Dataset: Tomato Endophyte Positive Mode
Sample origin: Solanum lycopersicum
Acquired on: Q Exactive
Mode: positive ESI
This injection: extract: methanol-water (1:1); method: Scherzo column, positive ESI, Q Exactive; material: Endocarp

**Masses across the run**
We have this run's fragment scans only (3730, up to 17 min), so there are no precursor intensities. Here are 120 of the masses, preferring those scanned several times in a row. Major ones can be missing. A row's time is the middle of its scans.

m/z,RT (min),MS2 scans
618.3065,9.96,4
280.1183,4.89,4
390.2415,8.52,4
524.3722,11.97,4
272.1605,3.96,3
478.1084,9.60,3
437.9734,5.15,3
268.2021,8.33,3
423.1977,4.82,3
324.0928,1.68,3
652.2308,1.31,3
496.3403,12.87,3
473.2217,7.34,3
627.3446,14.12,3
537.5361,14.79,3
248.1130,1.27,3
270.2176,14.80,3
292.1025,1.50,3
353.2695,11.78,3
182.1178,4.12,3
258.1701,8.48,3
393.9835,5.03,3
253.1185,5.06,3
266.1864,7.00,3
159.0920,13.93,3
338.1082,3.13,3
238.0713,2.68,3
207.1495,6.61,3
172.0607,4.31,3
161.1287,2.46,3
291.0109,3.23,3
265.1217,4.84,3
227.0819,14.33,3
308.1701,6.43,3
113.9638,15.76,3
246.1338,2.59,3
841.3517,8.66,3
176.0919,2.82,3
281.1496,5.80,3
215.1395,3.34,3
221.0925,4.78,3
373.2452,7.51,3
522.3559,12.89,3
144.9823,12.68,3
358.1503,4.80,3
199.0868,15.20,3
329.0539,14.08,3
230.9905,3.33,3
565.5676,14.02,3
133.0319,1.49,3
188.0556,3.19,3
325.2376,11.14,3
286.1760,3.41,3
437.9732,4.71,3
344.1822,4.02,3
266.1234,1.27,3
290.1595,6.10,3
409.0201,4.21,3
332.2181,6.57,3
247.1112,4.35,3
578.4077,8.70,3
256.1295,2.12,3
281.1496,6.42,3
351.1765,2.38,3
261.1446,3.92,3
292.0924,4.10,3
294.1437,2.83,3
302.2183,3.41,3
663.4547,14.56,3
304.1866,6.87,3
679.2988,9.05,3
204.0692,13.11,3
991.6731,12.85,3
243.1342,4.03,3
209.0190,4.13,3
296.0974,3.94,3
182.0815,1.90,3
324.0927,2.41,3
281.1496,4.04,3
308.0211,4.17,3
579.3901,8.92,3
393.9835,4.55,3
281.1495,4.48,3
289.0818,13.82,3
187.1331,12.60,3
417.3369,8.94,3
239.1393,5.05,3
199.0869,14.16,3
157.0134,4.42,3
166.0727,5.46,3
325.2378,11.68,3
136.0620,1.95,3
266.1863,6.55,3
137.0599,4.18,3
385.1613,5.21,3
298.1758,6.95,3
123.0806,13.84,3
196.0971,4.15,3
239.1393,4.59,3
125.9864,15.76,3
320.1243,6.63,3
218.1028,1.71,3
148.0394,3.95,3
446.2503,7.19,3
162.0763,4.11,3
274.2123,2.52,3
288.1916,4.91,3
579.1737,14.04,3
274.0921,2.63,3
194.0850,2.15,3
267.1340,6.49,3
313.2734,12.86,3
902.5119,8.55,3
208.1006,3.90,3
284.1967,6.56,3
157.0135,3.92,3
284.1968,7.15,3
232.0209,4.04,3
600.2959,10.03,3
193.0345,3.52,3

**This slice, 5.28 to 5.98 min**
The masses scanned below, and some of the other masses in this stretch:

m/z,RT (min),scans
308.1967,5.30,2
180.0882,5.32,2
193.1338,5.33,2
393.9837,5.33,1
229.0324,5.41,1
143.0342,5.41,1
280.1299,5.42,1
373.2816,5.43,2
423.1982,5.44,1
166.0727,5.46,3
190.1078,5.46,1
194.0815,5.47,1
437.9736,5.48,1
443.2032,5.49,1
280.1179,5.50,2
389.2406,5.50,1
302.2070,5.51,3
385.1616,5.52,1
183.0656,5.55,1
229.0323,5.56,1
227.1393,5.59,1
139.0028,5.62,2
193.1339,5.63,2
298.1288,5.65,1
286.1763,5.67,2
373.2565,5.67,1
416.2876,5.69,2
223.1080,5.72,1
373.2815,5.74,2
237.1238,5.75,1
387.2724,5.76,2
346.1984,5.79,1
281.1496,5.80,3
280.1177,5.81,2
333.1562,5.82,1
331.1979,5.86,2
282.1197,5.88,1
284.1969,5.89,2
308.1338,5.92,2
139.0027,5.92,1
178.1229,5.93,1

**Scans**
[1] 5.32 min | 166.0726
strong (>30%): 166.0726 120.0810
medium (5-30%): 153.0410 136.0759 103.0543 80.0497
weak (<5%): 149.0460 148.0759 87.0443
Tentative composition C6H8N5O+.

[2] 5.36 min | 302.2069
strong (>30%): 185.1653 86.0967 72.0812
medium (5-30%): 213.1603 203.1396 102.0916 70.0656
[M+H]+ of C14H27N3O4; a weak lead is Ile-Val-Ala, CCC(C)C(N)C(=O)NC(C(=O)NC(C)C(=O)O)C(C)C or something close to it. Likely class: Polypeptides.
Assigned peaks:
- 70.0656 C4H8N+
- 72.0812 C4H10N+
- 86.0967 C5H12N+
- 102.0916 C5H12NO+
- 185.1653 C10H21N2O+ loss of C4H7NO3
- 203.1396 C9H19N2O3+ loss of C5H9NO
- 213.1603 C11H21N2O2+ loss of C3H7NO2
Chance of each structure for C14H27N3O4 [M+H]+:
- Ile-Val-Ala, CCC(C)C(N)C(=O)NC(C(=O)NC(C)C(=O)O)C(C)C (0.12)
- Val-Ile-Ala, CCC(C)C(NC(=O)C(N)C(C)C)C(=O)NC(C)C(=O)O (0.04)
- Leu-Val-Ala, CC(C)CC(N)C(=O)NC(C(=O)NC(C)C(=O)O)C(C)C (0.03)
- none of these (0.81)

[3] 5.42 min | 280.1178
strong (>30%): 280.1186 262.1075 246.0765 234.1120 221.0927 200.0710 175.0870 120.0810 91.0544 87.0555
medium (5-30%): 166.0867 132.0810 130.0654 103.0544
Tentative composition C14H18NO5+.
Assigned peaks:
- 91.0544 C7H7+ loss of C7H11NO5
- 103.0544 C8H7+ loss of C6H11NO5
- 120.0810 C8H10N+ loss of C6H8O5
- 130.0654 C9H8N+ loss of C5H10O5
- 132.0810 C9H10N+ loss of C5H8O5
- 166.0867 C9H12NO2+ loss of C5H6O3
- 200.0710 C12H10NO2+
- 234.1120 C13H16NO3+ loss of CH2O2
- 246.0765 C13H12NO4+
- 262.1075 C14H16NO4+ loss of H2O
- 280.1186 C14H18NO5+ precursor
Chance of each structure for C14H19NO6 [M+H-H2O]+:
- O=C(O)C(Cc1ccccc1)NCC(=O)C(O)C(O)CO (0.27)
- O=C(O)C(Cc1ccccc1)NCC1(O)OCC(O)C1O (0.09)
- none of these (0.64)

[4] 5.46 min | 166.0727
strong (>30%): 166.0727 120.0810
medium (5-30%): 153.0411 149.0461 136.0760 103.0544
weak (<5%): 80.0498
Tentative composition C6H8N5O+.

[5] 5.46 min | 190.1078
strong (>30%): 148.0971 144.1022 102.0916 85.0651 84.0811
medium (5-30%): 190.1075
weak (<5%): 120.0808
The ion is C8H16NO4+.
Assigned peaks:
- 84.0811 C5H10N+ loss of C3H6O4
- 85.0651 C5H9O+ loss of C3H7NO3
- 102.0916 C5H12NO+ loss of C3H4O3
- 144.1022 C7H14NO2+ loss of CH2O2
- 148.0971 C6H14NO3+ loss of C2H2O
- 190.1075 C8H16NO4+ precursor

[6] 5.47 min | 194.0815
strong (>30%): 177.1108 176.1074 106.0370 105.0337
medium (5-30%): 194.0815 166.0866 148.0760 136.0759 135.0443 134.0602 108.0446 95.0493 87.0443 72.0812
Likely formula C10H11NO3 ([M+H]+, ion C10H12NO3+).

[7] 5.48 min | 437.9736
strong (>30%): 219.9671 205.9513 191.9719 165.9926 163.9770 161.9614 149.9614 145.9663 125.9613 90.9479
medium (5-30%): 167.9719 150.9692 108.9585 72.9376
Reads as inorganic or metal-containing ion.

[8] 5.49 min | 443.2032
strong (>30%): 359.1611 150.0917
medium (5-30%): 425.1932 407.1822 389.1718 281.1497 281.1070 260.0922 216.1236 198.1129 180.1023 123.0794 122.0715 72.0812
Likely formula C20H30N2O9 ([M+H]+, ion C20H31N2O9+). Likely class: Carboxylic acids and derivatives.
Assigned peaks:
- 72.0812 C4H10N+
- 150.0917 C9H12NO+
- 180.1023 C10H14NO2+
- 198.1129 C10H16NO3+
- 216.1236 C10H18NO4+
- 281.1497 C14H21N2O4+ loss of C6H10O5
- 359.1611 C19H23N2O5+
- 389.1718 C20H25N2O6+ loss of 3 H2O
- 407.1822 C20H27N2O7+ loss of 2 H2O
- 425.1932 C20H29N2O8+ loss of H2O
Chance of each structure for C20H30N2O9 [M+H]+:
- CC(C)C(NCC1(O)OCC(O)C(O)C1O)C(=O)NC(Cc1ccc(O)cc1)C(=O)O (0.10)
- CC(C)C(NCC(=O)C(O)C(O)C(O)CO)C(=O)NC(Cc1ccc(O)cc1)C(=O)O (in silico) (0.06)
- none of these (0.84)

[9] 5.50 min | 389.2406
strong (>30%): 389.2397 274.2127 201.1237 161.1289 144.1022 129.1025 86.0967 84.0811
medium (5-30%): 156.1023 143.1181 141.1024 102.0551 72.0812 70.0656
Formula candidates: C17H33N4O6+, score 0.88. The first would be C17H32N4O6 as [M+H]+. If C17H33N4O6+: fragments: 274.2127 C13H28N3O3+, 201.1237 C9H17N2O3+, 161.1289 C7H17N2O2+, 156.1023 C8H14NO2+, 144.1022 C7H14NO2+, 143.1181 C7H15N2O+, 141.1024 C7H13N2O+, 129.1025 C6H13N2O+, 102.0551 C4H8NO2+, 86.0967 C5H12N+, 84.0811 C5H10N+, 72.0812 C4H10N+, 70.0656 C4H8N+. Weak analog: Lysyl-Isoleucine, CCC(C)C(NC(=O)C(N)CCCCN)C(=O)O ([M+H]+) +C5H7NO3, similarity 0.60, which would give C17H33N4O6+.

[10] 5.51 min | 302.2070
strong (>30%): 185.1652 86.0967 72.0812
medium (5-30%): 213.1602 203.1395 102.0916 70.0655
[M+H]+ of C14H27N3O4; a weak lead is Ile-Val-Ala, CCC(C)C(N)C(=O)NC(C(=O)NC(C)C(=O)O)C(C)C or something close to it. Likely class: Polypeptides.
Assigned peaks:
- 70.0655 C4H8N+
- 72.0812 C4H10N+
- 86.0967 C5H12N+
- 102.0916 C5H12NO+
- 185.1652 C10H21N2O+ loss of C4H7NO3
- 203.1395 C9H19N2O3+ loss of C5H9NO
- 213.1602 C11H21N2O2+ loss of C3H7NO2
Chance of each structure for C14H27N3O4 [M+H]+:
- Ile-Val-Ala, CCC(C)C(N)C(=O)NC(C(=O)NC(C)C(=O)O)C(C)C (0.12)
- Val-Ile-Ala, CCC(C)C(NC(=O)C(N)C(C)C)C(=O)NC(C)C(=O)O (0.04)
- Leu-Val-Ala, CC(C)CC(N)C(=O)NC(C(=O)NC(C)C(=O)O)C(C)C (0.03)
- none of these (0.81)

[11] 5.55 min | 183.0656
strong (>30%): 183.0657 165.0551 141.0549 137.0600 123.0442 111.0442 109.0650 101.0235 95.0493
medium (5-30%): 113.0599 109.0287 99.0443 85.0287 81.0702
Likely formula C9H10O4 ([M+H]+, ion C9H11O4+).
Assigned peaks:
- 81.0702 C6H9+ loss of C3H2O4
- 85.0287 C4H5O2+ loss of C5H6O2
- 95.0493 C6H7O+ loss of C3H4O3
- 99.0443 C5H7O2+ loss of C4H4O2
- 101.0235 C4H5O3+ loss of C5H6O
- 109.0287 C6H5O2+ loss of C3H6O2
- 109.0650 C7H9O+ loss of C2H2O3
- 111.0442 C6H7O2+ loss of C3H4O2
- 113.0599 C6H9O2+ loss of C3H2O2
- 123.0442 C7H7O2+ loss of C2H4O2
- 137.0600 C8H9O2+ loss of CH2O2
- 141.0549 C7H9O3+ loss of C2H2O
- 165.0551 C9H9O3+ loss of H2O
- 183.0657 C9H11O4+ precursor
Chance of each structure for C9H10O4 [M+H]+:
- Hydroxyphenyllactic acid, O=C(O)C(O)Cc1ccc(O)cc1 (0.15)
- none of these (0.85)

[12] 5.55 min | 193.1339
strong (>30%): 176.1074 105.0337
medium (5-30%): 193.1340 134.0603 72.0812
Tentatively Aminobutyl benzamide, NCCCCNC(=O)c1ccccc1 (C11H16N2O, [M+H]+). Likely class: Benzene and substituted derivatives.
Assigned peaks:
- 72.0812 C4H10N+ loss of C7H7NO
- 105.0337 C7H5O+ loss of C4H12N2
- 134.0603 C8H8NO+ loss of C3H9N
- 176.1074 C11H14NO+ loss of NH3
- 193.1340 C11H17N2O+ precursor
Chance of each structure for C11H16N2O [M+H]+:
- Aminobutyl benzamide, NCCCCNC(=O)c1ccccc1 (0.68)
- none of these (0.32)

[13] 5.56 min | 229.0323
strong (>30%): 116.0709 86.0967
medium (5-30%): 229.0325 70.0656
No annotation.

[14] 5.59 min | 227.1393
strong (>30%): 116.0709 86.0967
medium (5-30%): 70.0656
The ion is C11H19N2O3+. Likely class: Carboxylic acids and derivatives.
Assigned peaks:
- 70.0656 C4H8N+ loss of C7H11NO3
- 86.0967 C5H12N+ loss of C6H7NO3
- 116.0709 C5H10NO2+ loss of C6H9NO

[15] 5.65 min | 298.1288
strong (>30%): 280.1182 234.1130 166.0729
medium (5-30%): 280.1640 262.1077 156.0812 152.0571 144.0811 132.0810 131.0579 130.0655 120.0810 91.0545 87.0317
Likely formula C14H19NO6 ([M+H]+, ion C14H20NO6+). Likely class: Carboxylic acids and derivatives.
Assigned peaks:
- 91.0545 C7H7+
- 120.0810 C8H10N+ loss of C6H10O6
- 130.0655 C9H8N+ loss of C5H12O6
- 132.0810 C9H10N+ loss of C5H10O6
- 144.0811 C10H10N+ loss of C4H10O6
- 156.0812 C11H10N+
- 234.1130 C13H16NO3+ loss of CH2O2 + H2O
- 262.1077 C14H16NO4+ loss of 2 H2O
- 280.1182 C14H18NO5+ loss of H2O
Chance of each structure for C14H19NO6 [M+H]+:
- O=C(O)C(Cc1ccccc1)NCC(=O)C(O)C(O)CO (0.17)
- O=C(O)C(Cc1ccccc1)NCC1(O)OCC(O)C1O (0.14)
- none of these (0.69)

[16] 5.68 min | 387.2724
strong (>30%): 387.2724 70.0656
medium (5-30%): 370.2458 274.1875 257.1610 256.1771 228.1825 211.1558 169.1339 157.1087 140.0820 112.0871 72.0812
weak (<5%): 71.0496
Likely formula C17H34N6O4 ([M+H]+, ion C17H35N6O4+). Likely class: Polypeptides.
Assigned peaks:
- 70.0656 C4H8N+
- 71.0496 C4H7O+
- 72.0812 C4H10N+
- 112.0871 C5H10N3+
- 140.0820 C6H10N3O+
- 157.1087 C6H13N4O+
- 169.1339 C9H17N2O+
- 211.1558 C10H19N4O+ loss of C7H16N2O3
- 228.1825 C10H22N5O+ loss of C7H13NO3
- 256.1771 C11H22N5O2+ loss of C6H13NO2
- 257.1610 C11H21N4O3+ loss of C6H14N2O
- 274.1875 C11H24N5O3+ loss of C6H11NO
- 370.2458 C17H32N5O4+ loss of NH3
- 387.2724 C17H35N6O4+ precursor
Chance of each structure for C17H34N6O4 [M+H]+:
- Arg-Val-Ile, CCC(C)C(NC(=O)C(NC(=O)C(N)CCCN=C(N)N)C(C)C)C(=O)O (0.17)
- Arg-Val-Leu, CC(C)CC(NC(=O)C(NC(=O)C(N)CCCN=C(N)N)C(C)C)C(=O)O (0.09)
- none of these (0.74)

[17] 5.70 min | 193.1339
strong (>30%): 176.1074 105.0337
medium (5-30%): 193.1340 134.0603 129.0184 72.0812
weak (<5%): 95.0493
Likely Aminobutyl benzamide, NCCCCNC(=O)c1ccccc1 (C11H16N2O, [M+H]+). Likely class: Benzene and substituted derivatives.
Assigned peaks:
- 72.0812 C4H10N+ loss of C7H7NO
- 95.0493 C6H7O+ loss of C5H10N2
- 105.0337 C7H5O+ benzoyl
- 134.0603 C8H8NO+ loss of C3H9N
- 176.1074 C11H14NO+ loss of NH3
- 193.1340 C11H17N2O+ precursor
Chance of each structure for C11H16N2O [M+H]+:
- Aminobutyl benzamide, NCCCCNC(=O)c1ccccc1 (0.74)
- none of these (0.26)

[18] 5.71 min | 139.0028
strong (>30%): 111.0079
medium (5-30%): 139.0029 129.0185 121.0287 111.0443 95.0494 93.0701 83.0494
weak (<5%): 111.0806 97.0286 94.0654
The ion is C6H3O4+.
Assigned peaks:
- 111.0079 C5H3O3+ loss of CO
- 139.0029 C6H3O4+ precursor

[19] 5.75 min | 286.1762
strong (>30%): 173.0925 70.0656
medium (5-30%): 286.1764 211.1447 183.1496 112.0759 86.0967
[M+H]+ of C13H23N3O4; a weak lead is Ile-Pro-Gly, CCC(C)C(N)C(=O)N1CCCC1C(=O)NCC(=O)O or something close to it. Likely class: Carboxylic acids and derivatives.
Assigned peaks:
- 70.0656 C4H8N+
- 86.0967 C5H12N+
- 112.0759 C6H10NO+ loss of C7H14N2O3
- 173.0925 C7H13N2O3+ loss of C6H11NO
- 183.1496 C10H19N2O+ loss of C3H5NO3
- 211.1447 C11H19N2O2+ loss of C2H5NO2
- 286.1764 C13H24N3O4+ precursor

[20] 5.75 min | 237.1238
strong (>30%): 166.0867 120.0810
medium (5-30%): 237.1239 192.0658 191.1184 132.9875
Likely formula C12H16N2O3 ([M+H]+, ion C12H17N2O3+). Likely class: Carboxylic acids and derivatives.
Assigned peaks:
- 120.0810 C8H10N+ loss of C4H7NO3
- 166.0867 C9H12NO2+ loss of C3H5NO
- 191.1184 C11H15N2O+ loss of CH2O2
- 192.0658 C10H10NO3+ loss of C2H7N
- 237.1239 C12H17N2O3+ precursor

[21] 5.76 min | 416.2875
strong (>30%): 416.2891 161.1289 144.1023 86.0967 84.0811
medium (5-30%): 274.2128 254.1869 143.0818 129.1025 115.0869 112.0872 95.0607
Likely formula C19H37N5O5 ([M+H]+, ion C19H38N5O5+).
Assigned peaks:
- 84.0811 C5H10N+
- 86.0967 C5H12N+
- 95.0607 C5H7N2+
- 112.0872 C5H10N3+
- 115.0869 C5H11N2O+
- 129.1025 C6H13N2O+
- 143.0818 C6H11N2O2+
- 144.1023 C7H14NO2+
- 161.1289 C7H17N2O2+
- 254.1869 C13H24N3O2+ loss of C6H14N2O3
- 274.2128 C13H28N3O3+ loss of C6H10N2O2
- 416.2891 C19H38N5O5+ precursor
Chance of each structure for C19H37N5O5 [M+H]+:
- COC(=O)C(CCCCN)NC(=O)C(CC(C)C)NC(=O)C(C)NC(=O)C(C)N (in silico) (0.14)
- none of these (0.86)

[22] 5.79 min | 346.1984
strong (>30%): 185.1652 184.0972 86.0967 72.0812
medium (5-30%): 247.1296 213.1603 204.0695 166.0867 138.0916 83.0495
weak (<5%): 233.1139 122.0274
[M+H]+ of C15H27N3O6; a weak lead is Leu-Asp-Val, CC(C)CC(N)C(=O)NC(CC(=O)O)C(=O)NC(C(=O)O)C(C)C or something close to it. Likely class: Polypeptides.
Assigned peaks:
- 72.0812 C4H10N+
- 83.0495 C5H7O+
- 86.0967 C5H12N+
- 138.0916 C8H12NO+
- 166.0867 C9H12NO2+ loss of C6H16N2O4
- 184.0972 C9H14NO3+ loss of C6H14N2O3
- 185.1652 C10H21N2O+ loss of C5H7NO5
- 213.1603 C11H21N2O2+ loss of C4H7NO4
- 233.1139 C9H17N2O5+ loss of C6H11NO
- 247.1296 C10H19N2O5+ loss of C5H9NO

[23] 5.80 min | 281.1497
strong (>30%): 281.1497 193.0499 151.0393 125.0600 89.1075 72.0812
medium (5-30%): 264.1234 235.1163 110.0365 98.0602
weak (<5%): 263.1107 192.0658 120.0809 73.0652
The ion is C14H21N2O4+.
Assigned peaks:
- 72.0812 C4H10N+
- 73.0652 C4H9O+
- 89.1075 C4H13N2+ loss of C10H8O4
- 98.0602 C5H8NO+ loss of C9H13NO3
- 120.0809 C8H10N+ loss of C6H11NO4
- 125.0600 C7H9O2+ loss of C7H12N2O2
- 151.0393 C8H7O3+ loss of C6H14N2O
- 192.0658 C10H10NO3+ loss of C4H11NO
- 193.0499 C10H9O4+ loss of C4H12N2
- 264.1234 C14H18NO4+ loss of NH3
- 281.1497 C14H21N2O4+ precursor

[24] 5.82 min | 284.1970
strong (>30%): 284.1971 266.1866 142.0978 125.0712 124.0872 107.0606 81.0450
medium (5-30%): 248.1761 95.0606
Likely formula C14H25N3O3 ([M+H]+, ion C14H26N3O3+).
Assigned peaks:
- 81.0450 C4H5N2+
- 95.0606 C5H7N2+ loss of C9H19NO3
- 107.0606 C6H7N2+ loss of C8H19NO3
- 124.0872 C6H10N3+ loss of C8H16O3
- 125.0712 C6H9N2O+ loss of C8H17NO2
- 142.0978 C6H12N3O+ loss of C8H14O2
- 248.1761 C14H22N3O+ loss of 2 H2O
- 266.1866 C14H24N3O2+ loss of H2O
- 284.1971 C14H26N3O3+ precursor
Chance of each structure for C14H25N3O3 [M+H]+:
- CCCCCC(O)CC(=O)NC(CO)Cc1cnc[nH]1 (in silico) (0.07)
- CCC(O)CCCCC(=O)NC(CO)Cc1cnc[nH]1 (in silico) (0.03)
- O=C(CCCCCCCO)NC(CO)Cc1cnc[nH]1 (in silico) (0.03)
- none of these (0.87)

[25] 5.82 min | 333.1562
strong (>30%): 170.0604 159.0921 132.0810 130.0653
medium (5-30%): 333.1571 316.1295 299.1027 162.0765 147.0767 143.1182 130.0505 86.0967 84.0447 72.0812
[M+H]+ of C16H20N4O4; a weak lead is tryptophylglutamine, NC(=O)CCC(NC(=O)C(N)Cc1c[nH]c2ccccc12)C(=O)O or something close to it. Likely class: Carboxylic acids and derivatives.
Assigned peaks:
- 72.0812 C4H10N+
- 84.0447 C4H6NO+
- 86.0967 C5H12N+
- 130.0505 C5H8NO3+
- 130.0653 C9H8N+
- 132.0810 C9H10N+
- 143.1182 C7H15N2O+ loss of C9H6N2O3
- 147.0767 C5H11N2O3+ loss of C11H10N2O
- 159.0921 C10H11N2+ loss of C6H10N2O4
- 162.0765 C6H12NO4+ loss of C10H9N3
- 170.0604 C11H8NO+ loss of C5H13N3O3
- 316.1295 C16H18N3O4+ loss of NH3
- 333.1571 C16H21N4O4+ precursor

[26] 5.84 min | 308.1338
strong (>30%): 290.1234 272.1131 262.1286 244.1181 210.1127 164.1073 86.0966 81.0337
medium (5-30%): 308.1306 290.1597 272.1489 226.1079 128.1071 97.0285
Likely formula C12H21NO8 ([M+H]+, ion C12H22NO8+).
Assigned peaks:
- 81.0337 C5H5O+
- 86.0966 C5H12N+
- 97.0285 C5H5O2+
- 128.1071 C7H14NO+ loss of C5H8O7
- 164.1073 C10H14NO+
- 210.1127 C11H16NO3+
- 226.1079 C11H16NO4+
- 244.1181 C11H18NO5+ loss of CH2O2 + H2O
- 262.1286 C11H20NO6+ loss of CH2O2
- 272.1131 C12H18NO6+ loss of 2 H2O
- 290.1234 C12H20NO7+ loss of H2O
Chance of each structure for C12H21NO8 [M+H]+:
- CC(C)CC(NC(=O)C(O)C(O)C(O)C(O)C=O)C(=O)O (in silico) (0.06)
- CC(C)CC(NC(=O)C1OC(O)C(O)C(O)C1O)C(=O)O (in silico) (0.05)
- none of these (0.89)

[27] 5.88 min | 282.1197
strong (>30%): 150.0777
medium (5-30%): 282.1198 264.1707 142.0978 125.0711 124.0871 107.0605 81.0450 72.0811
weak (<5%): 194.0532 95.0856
Tentative composition C11H16N5O4+.
Assigned peaks:
- 72.0811 C4H10N+
- 81.0450 C4H5N2+
- 95.0856 C7H11+ loss of C4H5N5O4
- 107.0605 C6H7N2+ loss of C5H9N3O4
- 124.0871 C6H10N3+ loss of C5H6N2O4
- 125.0711 C6H9N2O+ loss of C5H7N3O3
- 142.0978 C6H12N3O+ loss of C5H4N2O3
- 150.0777 C6H8N5+ loss of C5H8O4
- 282.1198 C11H16N5O4+ precursor

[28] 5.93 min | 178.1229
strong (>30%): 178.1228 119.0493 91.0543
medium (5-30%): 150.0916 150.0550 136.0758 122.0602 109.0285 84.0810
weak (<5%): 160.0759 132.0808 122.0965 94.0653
The ion is C11H16NO+.
Assigned peaks:
- 84.0810 C5H10N+ loss of C6H6O
- 91.0543 C7H7+ loss of C4H9NO
- 94.0653 C6H8N+ loss of C5H8O
- 119.0493 C8H7O+ loss of C3H9N
- 122.0602 C7H8NO+ loss of C4H8
- 122.0965 C8H12N+ loss of C3H4O
- 132.0808 C9H10N+ loss of C2H6O
- 136.0758 C8H10NO+ loss of C3H6
- 150.0916 C9H12NO+ loss of C2H4
- 178.1228 C11H16NO+ precursor

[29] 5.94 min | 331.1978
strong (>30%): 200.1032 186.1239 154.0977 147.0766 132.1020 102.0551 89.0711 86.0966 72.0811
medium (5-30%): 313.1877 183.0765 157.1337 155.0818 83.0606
[M+H]+ of C14H26N4O5; a weak lead is Asn-Val-Val, CC(C)C(NC(=O)C(NC(=O)C(N)CC(N)=O)C(C)C)C(=O)O or something close to it.
Assigned peaks:
- 72.0811 C4H10N+
- 83.0606 C4H7N2+
- 86.0966 C5H12N+
- 89.0711 C3H9N2O+
- 102.0551 C4H8NO2+
- 132.1020 C6H14NO2+ loss of C8H13N3O3
- 147.0766 C5H11N2O3+ loss of C9H16N2O2
- 154.0977 C7H12N3O+ loss of C7H15NO4
- 155.0818 C7H11N2O2+ loss of C7H16N2O3
- 157.1337 C8H17N2O+ loss of C6H10N2O4
- 183.0765 C8H11N2O3+ loss of C6H16N2O2
- 186.1239 C8H16N3O2+ loss of C6H11NO3
- 200.1032 C8H14N3O3+ loss of C6H13NO2
- 313.1877 C14H25N4O4+ loss of H2O
Chance of each structure for C14H26N4O5 [M+H]+:
- Asn-Val-Val, CC(C)C(NC(=O)C(NC(=O)C(N)CC(N)=O)C(C)C)C(=O)O (0.35)
- Gln-Ala-Leu, CC(C)CC(NC(=O)C(C)NC(=O)C(N)CCC(N)=O)C(=O)O (0.04)
- none of these (0.61)

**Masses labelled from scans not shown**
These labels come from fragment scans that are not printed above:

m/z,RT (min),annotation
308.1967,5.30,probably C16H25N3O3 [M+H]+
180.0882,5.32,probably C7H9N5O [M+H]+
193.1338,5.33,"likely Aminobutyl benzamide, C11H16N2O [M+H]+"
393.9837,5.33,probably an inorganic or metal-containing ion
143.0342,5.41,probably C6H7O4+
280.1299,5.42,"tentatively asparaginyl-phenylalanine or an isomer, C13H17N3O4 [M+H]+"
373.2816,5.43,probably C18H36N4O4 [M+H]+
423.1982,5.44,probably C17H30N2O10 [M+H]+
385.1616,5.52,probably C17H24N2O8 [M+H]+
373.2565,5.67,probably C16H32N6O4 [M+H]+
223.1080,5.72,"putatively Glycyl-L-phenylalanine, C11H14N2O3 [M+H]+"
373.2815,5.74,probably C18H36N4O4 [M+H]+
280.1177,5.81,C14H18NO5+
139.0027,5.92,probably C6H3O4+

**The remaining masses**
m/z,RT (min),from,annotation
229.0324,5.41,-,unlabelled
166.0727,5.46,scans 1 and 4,tentatively C6H8N5O+
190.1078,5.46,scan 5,C8H16NO4+
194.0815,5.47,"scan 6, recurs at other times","probably C10H11NO3 [M+H]+ (perhaps background, or a peak's tail)"
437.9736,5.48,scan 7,probably an inorganic or metal-containing ion
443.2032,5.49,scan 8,probably C20H30N2O9 [M+H]+
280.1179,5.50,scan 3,tentatively C14H18NO5+
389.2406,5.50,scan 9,unlabelled
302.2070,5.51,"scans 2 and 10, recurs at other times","tentatively Ile-Val-Ala or an isomer, C14H27N3O4 [M+H]+ (perhaps background, or a peak's tail)"
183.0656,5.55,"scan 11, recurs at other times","probably C9H10O4 [M+H]+ (perhaps background, or a peak's tail)"
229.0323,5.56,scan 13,unlabelled
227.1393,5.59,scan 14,C11H19N2O3+
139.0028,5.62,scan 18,C6H3O4+
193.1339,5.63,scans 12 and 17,"likely Aminobutyl benzamide, C11H16N2O [M+H]+"
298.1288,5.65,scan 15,probably C14H19NO6 [M+H]+
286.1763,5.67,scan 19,"tentatively Ile-Pro-Gly or an isomer, C13H23N3O4 [M+H]+"
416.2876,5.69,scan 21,probably C19H37N5O5 [M+H]+
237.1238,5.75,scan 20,probably C12H16N2O3 [M+H]+
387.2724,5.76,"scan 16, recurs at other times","probably C17H34N6O4 [M+H]+ (perhaps background, or a peak's tail)"
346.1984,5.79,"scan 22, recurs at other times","tentatively Leu-Asp-Val or an isomer, C15H27N3O6 [M+H]+ (perhaps background, or a peak's tail)"
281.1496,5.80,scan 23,C14H21N2O4+
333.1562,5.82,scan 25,"tentatively tryptophylglutamine or an isomer, C16H20N4O4 [M+H]+"
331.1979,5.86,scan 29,"tentatively Asn-Val-Val or an isomer, C14H26N4O5 [M+H]+"
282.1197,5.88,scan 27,tentatively C11H16N5O4+
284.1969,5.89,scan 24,probably C14H25N3O3 [M+H]+
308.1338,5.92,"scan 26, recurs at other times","probably C12H21NO8 [M+H]+ (perhaps background, or a peak's tail)"
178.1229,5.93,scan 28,C11H16NO+